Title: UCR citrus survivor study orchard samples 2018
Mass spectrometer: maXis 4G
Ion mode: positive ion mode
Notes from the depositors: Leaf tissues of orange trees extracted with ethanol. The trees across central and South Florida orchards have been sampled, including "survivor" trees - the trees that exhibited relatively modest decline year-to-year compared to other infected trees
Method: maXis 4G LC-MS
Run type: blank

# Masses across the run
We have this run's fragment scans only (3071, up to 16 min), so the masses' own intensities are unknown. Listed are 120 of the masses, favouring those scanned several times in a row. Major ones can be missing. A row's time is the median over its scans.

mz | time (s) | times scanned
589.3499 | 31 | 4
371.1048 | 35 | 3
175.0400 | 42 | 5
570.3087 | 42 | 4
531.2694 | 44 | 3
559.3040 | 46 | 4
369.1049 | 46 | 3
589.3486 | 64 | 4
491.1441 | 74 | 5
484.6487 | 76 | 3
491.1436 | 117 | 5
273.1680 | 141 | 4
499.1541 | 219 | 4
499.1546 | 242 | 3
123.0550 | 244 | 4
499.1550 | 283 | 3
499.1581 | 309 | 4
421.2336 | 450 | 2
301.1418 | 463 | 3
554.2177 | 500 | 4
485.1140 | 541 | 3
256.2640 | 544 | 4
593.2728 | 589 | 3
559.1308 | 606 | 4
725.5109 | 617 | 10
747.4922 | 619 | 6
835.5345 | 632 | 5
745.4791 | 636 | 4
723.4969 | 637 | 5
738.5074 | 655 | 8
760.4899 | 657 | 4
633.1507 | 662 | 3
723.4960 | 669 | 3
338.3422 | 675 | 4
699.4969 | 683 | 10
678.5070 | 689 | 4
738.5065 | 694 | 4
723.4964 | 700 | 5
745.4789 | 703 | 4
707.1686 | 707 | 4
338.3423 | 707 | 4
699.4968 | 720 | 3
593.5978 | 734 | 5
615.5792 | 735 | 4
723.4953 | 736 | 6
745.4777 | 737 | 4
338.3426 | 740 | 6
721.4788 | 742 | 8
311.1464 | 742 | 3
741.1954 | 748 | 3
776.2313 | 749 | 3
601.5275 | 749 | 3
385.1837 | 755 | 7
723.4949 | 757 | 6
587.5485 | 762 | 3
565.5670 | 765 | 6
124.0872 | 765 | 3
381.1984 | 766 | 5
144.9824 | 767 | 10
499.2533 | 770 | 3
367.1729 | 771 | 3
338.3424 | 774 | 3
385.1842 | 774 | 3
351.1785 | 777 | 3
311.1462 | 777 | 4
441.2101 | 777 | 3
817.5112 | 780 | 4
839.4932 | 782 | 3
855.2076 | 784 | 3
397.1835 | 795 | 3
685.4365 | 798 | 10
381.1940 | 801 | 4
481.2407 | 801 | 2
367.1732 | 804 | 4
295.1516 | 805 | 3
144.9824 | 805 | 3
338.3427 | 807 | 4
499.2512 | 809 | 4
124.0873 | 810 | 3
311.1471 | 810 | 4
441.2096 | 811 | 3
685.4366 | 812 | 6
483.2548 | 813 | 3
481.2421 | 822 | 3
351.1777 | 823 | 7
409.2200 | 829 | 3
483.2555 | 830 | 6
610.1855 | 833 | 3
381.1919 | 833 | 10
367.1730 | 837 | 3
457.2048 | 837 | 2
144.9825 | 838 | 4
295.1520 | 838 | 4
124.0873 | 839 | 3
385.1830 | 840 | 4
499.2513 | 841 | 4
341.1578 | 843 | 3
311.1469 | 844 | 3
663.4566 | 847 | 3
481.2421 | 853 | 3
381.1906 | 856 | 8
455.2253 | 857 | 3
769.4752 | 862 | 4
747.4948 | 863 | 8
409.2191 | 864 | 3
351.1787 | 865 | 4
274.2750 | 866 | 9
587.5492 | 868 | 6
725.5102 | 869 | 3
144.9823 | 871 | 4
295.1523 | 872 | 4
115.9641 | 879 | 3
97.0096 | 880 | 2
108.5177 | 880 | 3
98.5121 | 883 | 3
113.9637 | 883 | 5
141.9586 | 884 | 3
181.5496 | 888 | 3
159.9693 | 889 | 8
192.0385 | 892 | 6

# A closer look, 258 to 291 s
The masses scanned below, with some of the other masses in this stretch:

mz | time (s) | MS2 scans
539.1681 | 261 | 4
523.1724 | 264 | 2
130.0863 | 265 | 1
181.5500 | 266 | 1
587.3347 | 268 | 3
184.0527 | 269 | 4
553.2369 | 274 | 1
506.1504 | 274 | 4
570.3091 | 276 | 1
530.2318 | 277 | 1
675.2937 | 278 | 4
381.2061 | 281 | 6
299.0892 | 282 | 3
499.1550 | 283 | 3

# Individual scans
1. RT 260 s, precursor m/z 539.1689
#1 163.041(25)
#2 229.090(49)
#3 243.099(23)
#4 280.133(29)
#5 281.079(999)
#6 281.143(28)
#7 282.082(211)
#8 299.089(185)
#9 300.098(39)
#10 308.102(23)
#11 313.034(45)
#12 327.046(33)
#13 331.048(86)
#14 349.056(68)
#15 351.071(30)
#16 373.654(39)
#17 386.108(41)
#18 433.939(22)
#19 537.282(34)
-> Fragment formulas: 299.089 C15H16NaO5+, 281.079 C15H14NaO4+. Ion formula C30H28NaO8+; adduct and structure open.

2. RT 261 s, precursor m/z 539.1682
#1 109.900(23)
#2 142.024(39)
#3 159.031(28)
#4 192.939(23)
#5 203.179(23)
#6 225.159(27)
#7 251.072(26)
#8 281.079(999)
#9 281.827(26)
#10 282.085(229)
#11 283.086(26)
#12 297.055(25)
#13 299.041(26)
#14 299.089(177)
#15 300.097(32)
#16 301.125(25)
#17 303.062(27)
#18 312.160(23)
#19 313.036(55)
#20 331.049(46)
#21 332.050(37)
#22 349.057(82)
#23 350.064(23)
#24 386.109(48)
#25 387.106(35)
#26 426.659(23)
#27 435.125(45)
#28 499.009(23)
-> Assigned product ions: 435.125 C28H19O5+, 313.036 C16H9O7+, 299.089 C15H16NaO5+, 281.079 C15H14NaO4+. Ion formula C30H28NaO8+; adduct and structure open.

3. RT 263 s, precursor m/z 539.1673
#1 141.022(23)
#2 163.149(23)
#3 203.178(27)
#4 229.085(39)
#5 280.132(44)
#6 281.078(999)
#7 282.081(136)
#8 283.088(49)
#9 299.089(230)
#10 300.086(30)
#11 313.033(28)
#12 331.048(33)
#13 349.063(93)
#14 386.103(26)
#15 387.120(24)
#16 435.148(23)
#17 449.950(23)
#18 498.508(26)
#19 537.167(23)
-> Fragment formulas: 299.089 C15H16NaO5+, 281.078 C15H14NaO4+. Ion formula C30H28NaO8+; adduct and structure open.

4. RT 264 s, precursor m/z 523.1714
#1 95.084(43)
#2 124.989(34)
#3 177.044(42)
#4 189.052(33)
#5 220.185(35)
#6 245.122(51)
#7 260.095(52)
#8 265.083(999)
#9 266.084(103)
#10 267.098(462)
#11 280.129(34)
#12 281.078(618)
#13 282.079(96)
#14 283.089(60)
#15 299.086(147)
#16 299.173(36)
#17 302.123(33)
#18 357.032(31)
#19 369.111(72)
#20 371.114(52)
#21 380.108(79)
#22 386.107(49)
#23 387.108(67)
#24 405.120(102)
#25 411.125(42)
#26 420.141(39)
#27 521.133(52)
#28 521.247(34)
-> Candidate ion formulas, none certain: C27H27N2O9+ 0.13.

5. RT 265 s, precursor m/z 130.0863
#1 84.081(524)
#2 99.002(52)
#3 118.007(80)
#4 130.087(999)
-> Likely formula C6H11NO2 ([M+H]+, ion C6H12NO2+). Likely class: Carboxylic acids and derivatives.
Ranked candidates for C6H11NO2 [M+H]+:
  cycloleucine, NC1(C(=O)O)CCCC1, p=9%
  Pipecolic acid, O=C(O)C1CCCCN1, p=3%
  something else, p=88%

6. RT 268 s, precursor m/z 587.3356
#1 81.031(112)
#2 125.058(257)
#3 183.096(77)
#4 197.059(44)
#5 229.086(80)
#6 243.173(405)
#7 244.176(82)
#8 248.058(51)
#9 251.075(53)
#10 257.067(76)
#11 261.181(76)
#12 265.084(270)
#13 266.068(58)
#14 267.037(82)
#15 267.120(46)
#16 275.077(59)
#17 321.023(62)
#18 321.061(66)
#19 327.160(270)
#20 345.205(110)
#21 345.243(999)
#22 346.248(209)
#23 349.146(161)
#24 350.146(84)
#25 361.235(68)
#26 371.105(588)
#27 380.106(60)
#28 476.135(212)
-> Assigned product ions: 345.243 C22H33O3+, 243.173 C15H24NaO+. Likely formula C35H48O6 ([M+Na]+, ion C35H48NaO6+).

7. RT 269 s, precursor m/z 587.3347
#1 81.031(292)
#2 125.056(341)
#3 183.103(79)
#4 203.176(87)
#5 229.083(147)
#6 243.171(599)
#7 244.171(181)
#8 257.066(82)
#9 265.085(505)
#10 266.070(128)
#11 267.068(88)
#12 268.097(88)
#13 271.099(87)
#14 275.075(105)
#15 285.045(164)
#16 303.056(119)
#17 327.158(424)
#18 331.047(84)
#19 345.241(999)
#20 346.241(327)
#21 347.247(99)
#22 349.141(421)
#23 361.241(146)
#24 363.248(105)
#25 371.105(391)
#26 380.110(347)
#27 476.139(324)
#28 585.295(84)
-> Assigned product ions: 349.141 C20H22NaO4+, 243.171 C15H24NaO+, 81.031 C3H6NaO+. Likely formula C35H48O6 ([M+Na]+, ion C35H48NaO6+).

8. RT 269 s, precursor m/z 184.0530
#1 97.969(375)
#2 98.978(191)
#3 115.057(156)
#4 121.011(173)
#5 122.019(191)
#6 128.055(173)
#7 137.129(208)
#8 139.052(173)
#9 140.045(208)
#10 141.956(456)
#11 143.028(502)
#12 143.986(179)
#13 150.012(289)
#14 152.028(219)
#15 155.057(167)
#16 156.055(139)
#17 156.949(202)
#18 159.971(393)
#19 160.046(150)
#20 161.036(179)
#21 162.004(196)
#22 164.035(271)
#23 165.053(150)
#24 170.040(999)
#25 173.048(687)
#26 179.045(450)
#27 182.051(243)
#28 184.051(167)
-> Not annotated.

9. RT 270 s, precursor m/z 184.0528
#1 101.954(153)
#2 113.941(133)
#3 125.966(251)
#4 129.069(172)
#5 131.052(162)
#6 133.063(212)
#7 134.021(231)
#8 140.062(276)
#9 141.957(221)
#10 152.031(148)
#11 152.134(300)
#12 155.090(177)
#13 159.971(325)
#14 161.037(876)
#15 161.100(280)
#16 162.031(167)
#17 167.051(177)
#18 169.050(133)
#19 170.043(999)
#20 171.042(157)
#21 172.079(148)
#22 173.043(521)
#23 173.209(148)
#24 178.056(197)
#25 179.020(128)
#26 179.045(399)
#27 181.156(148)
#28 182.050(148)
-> Mass differences fit CO2 to 140.062.

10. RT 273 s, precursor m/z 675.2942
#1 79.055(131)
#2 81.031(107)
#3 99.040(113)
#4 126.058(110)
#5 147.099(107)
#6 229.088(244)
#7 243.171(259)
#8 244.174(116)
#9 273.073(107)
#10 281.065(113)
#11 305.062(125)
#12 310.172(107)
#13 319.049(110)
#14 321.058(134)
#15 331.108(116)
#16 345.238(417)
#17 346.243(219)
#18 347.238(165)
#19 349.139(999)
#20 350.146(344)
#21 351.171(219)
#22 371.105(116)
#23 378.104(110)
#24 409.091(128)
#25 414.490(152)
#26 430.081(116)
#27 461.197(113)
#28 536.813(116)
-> Tentative composition C40H44NaO8+. Another ion of the same compound would help confirm this.

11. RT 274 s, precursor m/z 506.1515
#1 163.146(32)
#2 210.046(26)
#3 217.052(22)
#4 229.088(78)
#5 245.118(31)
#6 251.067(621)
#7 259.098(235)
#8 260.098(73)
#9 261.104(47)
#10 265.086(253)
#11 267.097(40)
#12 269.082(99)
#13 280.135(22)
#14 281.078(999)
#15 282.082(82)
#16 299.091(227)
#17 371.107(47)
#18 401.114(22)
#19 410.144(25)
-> No confident match or formula.

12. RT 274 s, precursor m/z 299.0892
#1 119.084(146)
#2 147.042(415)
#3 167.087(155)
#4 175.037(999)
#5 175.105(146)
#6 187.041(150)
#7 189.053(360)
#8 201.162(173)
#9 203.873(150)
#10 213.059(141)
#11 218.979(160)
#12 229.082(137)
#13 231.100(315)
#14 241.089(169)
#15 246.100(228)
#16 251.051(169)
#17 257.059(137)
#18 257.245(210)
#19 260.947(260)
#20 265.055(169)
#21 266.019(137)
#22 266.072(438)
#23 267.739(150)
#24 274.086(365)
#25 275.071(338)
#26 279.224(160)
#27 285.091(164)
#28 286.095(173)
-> Peaks explained: 189.053 C9H10NaO3+, 175.037 C8H8NaO3+, 147.042 C7H8NaO2+. Tentative composition C15H16NaO5+. Much of the strong signal is not assigned to this ion.

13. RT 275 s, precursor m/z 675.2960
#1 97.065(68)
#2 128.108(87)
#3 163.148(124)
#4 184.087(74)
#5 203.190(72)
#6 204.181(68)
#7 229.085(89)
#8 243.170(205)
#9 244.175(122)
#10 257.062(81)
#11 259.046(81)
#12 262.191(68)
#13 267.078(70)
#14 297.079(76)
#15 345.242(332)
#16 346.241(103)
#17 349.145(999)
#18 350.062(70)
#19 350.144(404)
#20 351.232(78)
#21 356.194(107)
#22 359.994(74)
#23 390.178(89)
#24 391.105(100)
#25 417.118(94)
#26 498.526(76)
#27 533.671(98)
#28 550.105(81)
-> Fragments with one fitting formula: 163.148 C12H19+.

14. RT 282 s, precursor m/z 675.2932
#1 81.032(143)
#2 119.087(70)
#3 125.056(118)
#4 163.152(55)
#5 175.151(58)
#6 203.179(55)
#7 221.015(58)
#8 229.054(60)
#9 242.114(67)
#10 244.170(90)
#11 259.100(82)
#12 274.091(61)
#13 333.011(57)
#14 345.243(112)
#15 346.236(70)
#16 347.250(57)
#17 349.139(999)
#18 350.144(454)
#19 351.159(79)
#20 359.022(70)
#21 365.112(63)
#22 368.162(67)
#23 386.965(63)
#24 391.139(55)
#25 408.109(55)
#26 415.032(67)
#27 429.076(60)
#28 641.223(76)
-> Tentative composition C40H44NaO8+. Another ion of the same compound would help confirm this.

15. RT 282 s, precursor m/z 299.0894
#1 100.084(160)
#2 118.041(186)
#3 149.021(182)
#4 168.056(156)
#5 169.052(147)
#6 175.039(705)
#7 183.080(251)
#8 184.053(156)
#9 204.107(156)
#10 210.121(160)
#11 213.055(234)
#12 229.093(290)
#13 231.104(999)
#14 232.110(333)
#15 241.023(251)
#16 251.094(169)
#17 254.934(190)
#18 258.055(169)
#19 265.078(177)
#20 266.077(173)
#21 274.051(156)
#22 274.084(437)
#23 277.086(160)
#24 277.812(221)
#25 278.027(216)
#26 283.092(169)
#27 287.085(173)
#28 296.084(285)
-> Tentative composition C15H16NaO5+. A better scan would help confirm this. Much of the strong signal is not assigned to this ion.

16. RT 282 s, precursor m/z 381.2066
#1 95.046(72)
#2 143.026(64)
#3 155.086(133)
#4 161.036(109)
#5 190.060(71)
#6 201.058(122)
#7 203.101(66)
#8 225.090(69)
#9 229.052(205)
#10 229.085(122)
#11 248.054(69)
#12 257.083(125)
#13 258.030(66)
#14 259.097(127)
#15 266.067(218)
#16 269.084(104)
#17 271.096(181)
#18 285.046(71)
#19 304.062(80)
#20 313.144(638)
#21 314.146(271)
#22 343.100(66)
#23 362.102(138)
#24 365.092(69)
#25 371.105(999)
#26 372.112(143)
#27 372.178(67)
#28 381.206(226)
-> Mass differences fit C5H8 to 313.144. Fragments with one fitting formula: 155.086 C12H11+.

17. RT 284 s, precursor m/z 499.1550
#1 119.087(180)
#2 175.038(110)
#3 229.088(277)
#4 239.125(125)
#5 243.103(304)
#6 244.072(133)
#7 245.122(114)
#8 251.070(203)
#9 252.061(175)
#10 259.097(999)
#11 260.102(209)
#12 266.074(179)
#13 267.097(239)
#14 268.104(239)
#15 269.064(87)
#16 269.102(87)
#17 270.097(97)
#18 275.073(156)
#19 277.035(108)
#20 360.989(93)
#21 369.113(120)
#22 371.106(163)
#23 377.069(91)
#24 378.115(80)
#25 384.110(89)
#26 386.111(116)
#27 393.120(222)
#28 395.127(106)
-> Fragments with one fitting formula: 119.087 C9H11+.

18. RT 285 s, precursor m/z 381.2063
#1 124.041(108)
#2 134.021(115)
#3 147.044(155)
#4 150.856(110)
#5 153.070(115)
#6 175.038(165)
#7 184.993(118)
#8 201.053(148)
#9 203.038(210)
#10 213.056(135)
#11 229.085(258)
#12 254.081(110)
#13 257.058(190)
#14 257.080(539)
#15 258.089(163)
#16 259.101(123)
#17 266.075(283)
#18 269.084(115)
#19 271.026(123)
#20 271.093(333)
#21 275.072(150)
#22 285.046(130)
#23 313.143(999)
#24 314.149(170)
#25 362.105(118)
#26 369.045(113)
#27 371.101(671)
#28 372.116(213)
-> Mass differences fit C5H8 to 313.143. Assigned ions: 313.143 C19H21O4+, 257.080 C15H13O4+. Tentative composition C24H29O4+. Much of the strong signal is not assigned to this ion.

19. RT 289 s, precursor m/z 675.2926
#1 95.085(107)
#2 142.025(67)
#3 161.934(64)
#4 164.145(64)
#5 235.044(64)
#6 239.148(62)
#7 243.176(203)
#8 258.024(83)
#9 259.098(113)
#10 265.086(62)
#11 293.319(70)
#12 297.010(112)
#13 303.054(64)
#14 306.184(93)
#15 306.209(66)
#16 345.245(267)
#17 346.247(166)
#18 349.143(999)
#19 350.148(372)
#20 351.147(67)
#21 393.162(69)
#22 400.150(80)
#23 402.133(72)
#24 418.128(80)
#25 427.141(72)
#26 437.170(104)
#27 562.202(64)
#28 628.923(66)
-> Likely formula C20H22O4 ([2M+Na]+, ion C40H44NaO8+). Another ion of the same compound would help confirm this.

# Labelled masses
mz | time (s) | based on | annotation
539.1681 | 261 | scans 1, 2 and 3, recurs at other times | C30H28NaO8+ (perhaps background, or a peak's tail)
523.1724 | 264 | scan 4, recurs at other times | unknown (perhaps background, or a peak's tail)
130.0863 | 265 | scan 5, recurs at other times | probably C6H11NO2 [M+H]+ (perhaps background, or a peak's tail)
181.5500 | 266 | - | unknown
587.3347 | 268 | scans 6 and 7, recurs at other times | probably C35H48O6 [M+Na]+ (perhaps background, or a peak's tail)
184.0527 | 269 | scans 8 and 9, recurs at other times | unknown (perhaps background, or a peak's tail)
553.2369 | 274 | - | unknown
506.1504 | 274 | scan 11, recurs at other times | unknown (perhaps background, or a peak's tail)
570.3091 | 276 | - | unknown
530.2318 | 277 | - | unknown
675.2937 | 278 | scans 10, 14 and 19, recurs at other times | probably C20H22O4 [2M+Na]+ (perhaps background, or a peak's tail)
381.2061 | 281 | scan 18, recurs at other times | tentatively C24H29O4+ (the spectrum may be mixed) (perhaps background, or a peak's tail)
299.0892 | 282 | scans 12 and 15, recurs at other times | tentatively C15H16NaO5+ (the spectrum may be mixed) (perhaps background, or a peak's tail)
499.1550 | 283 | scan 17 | unknown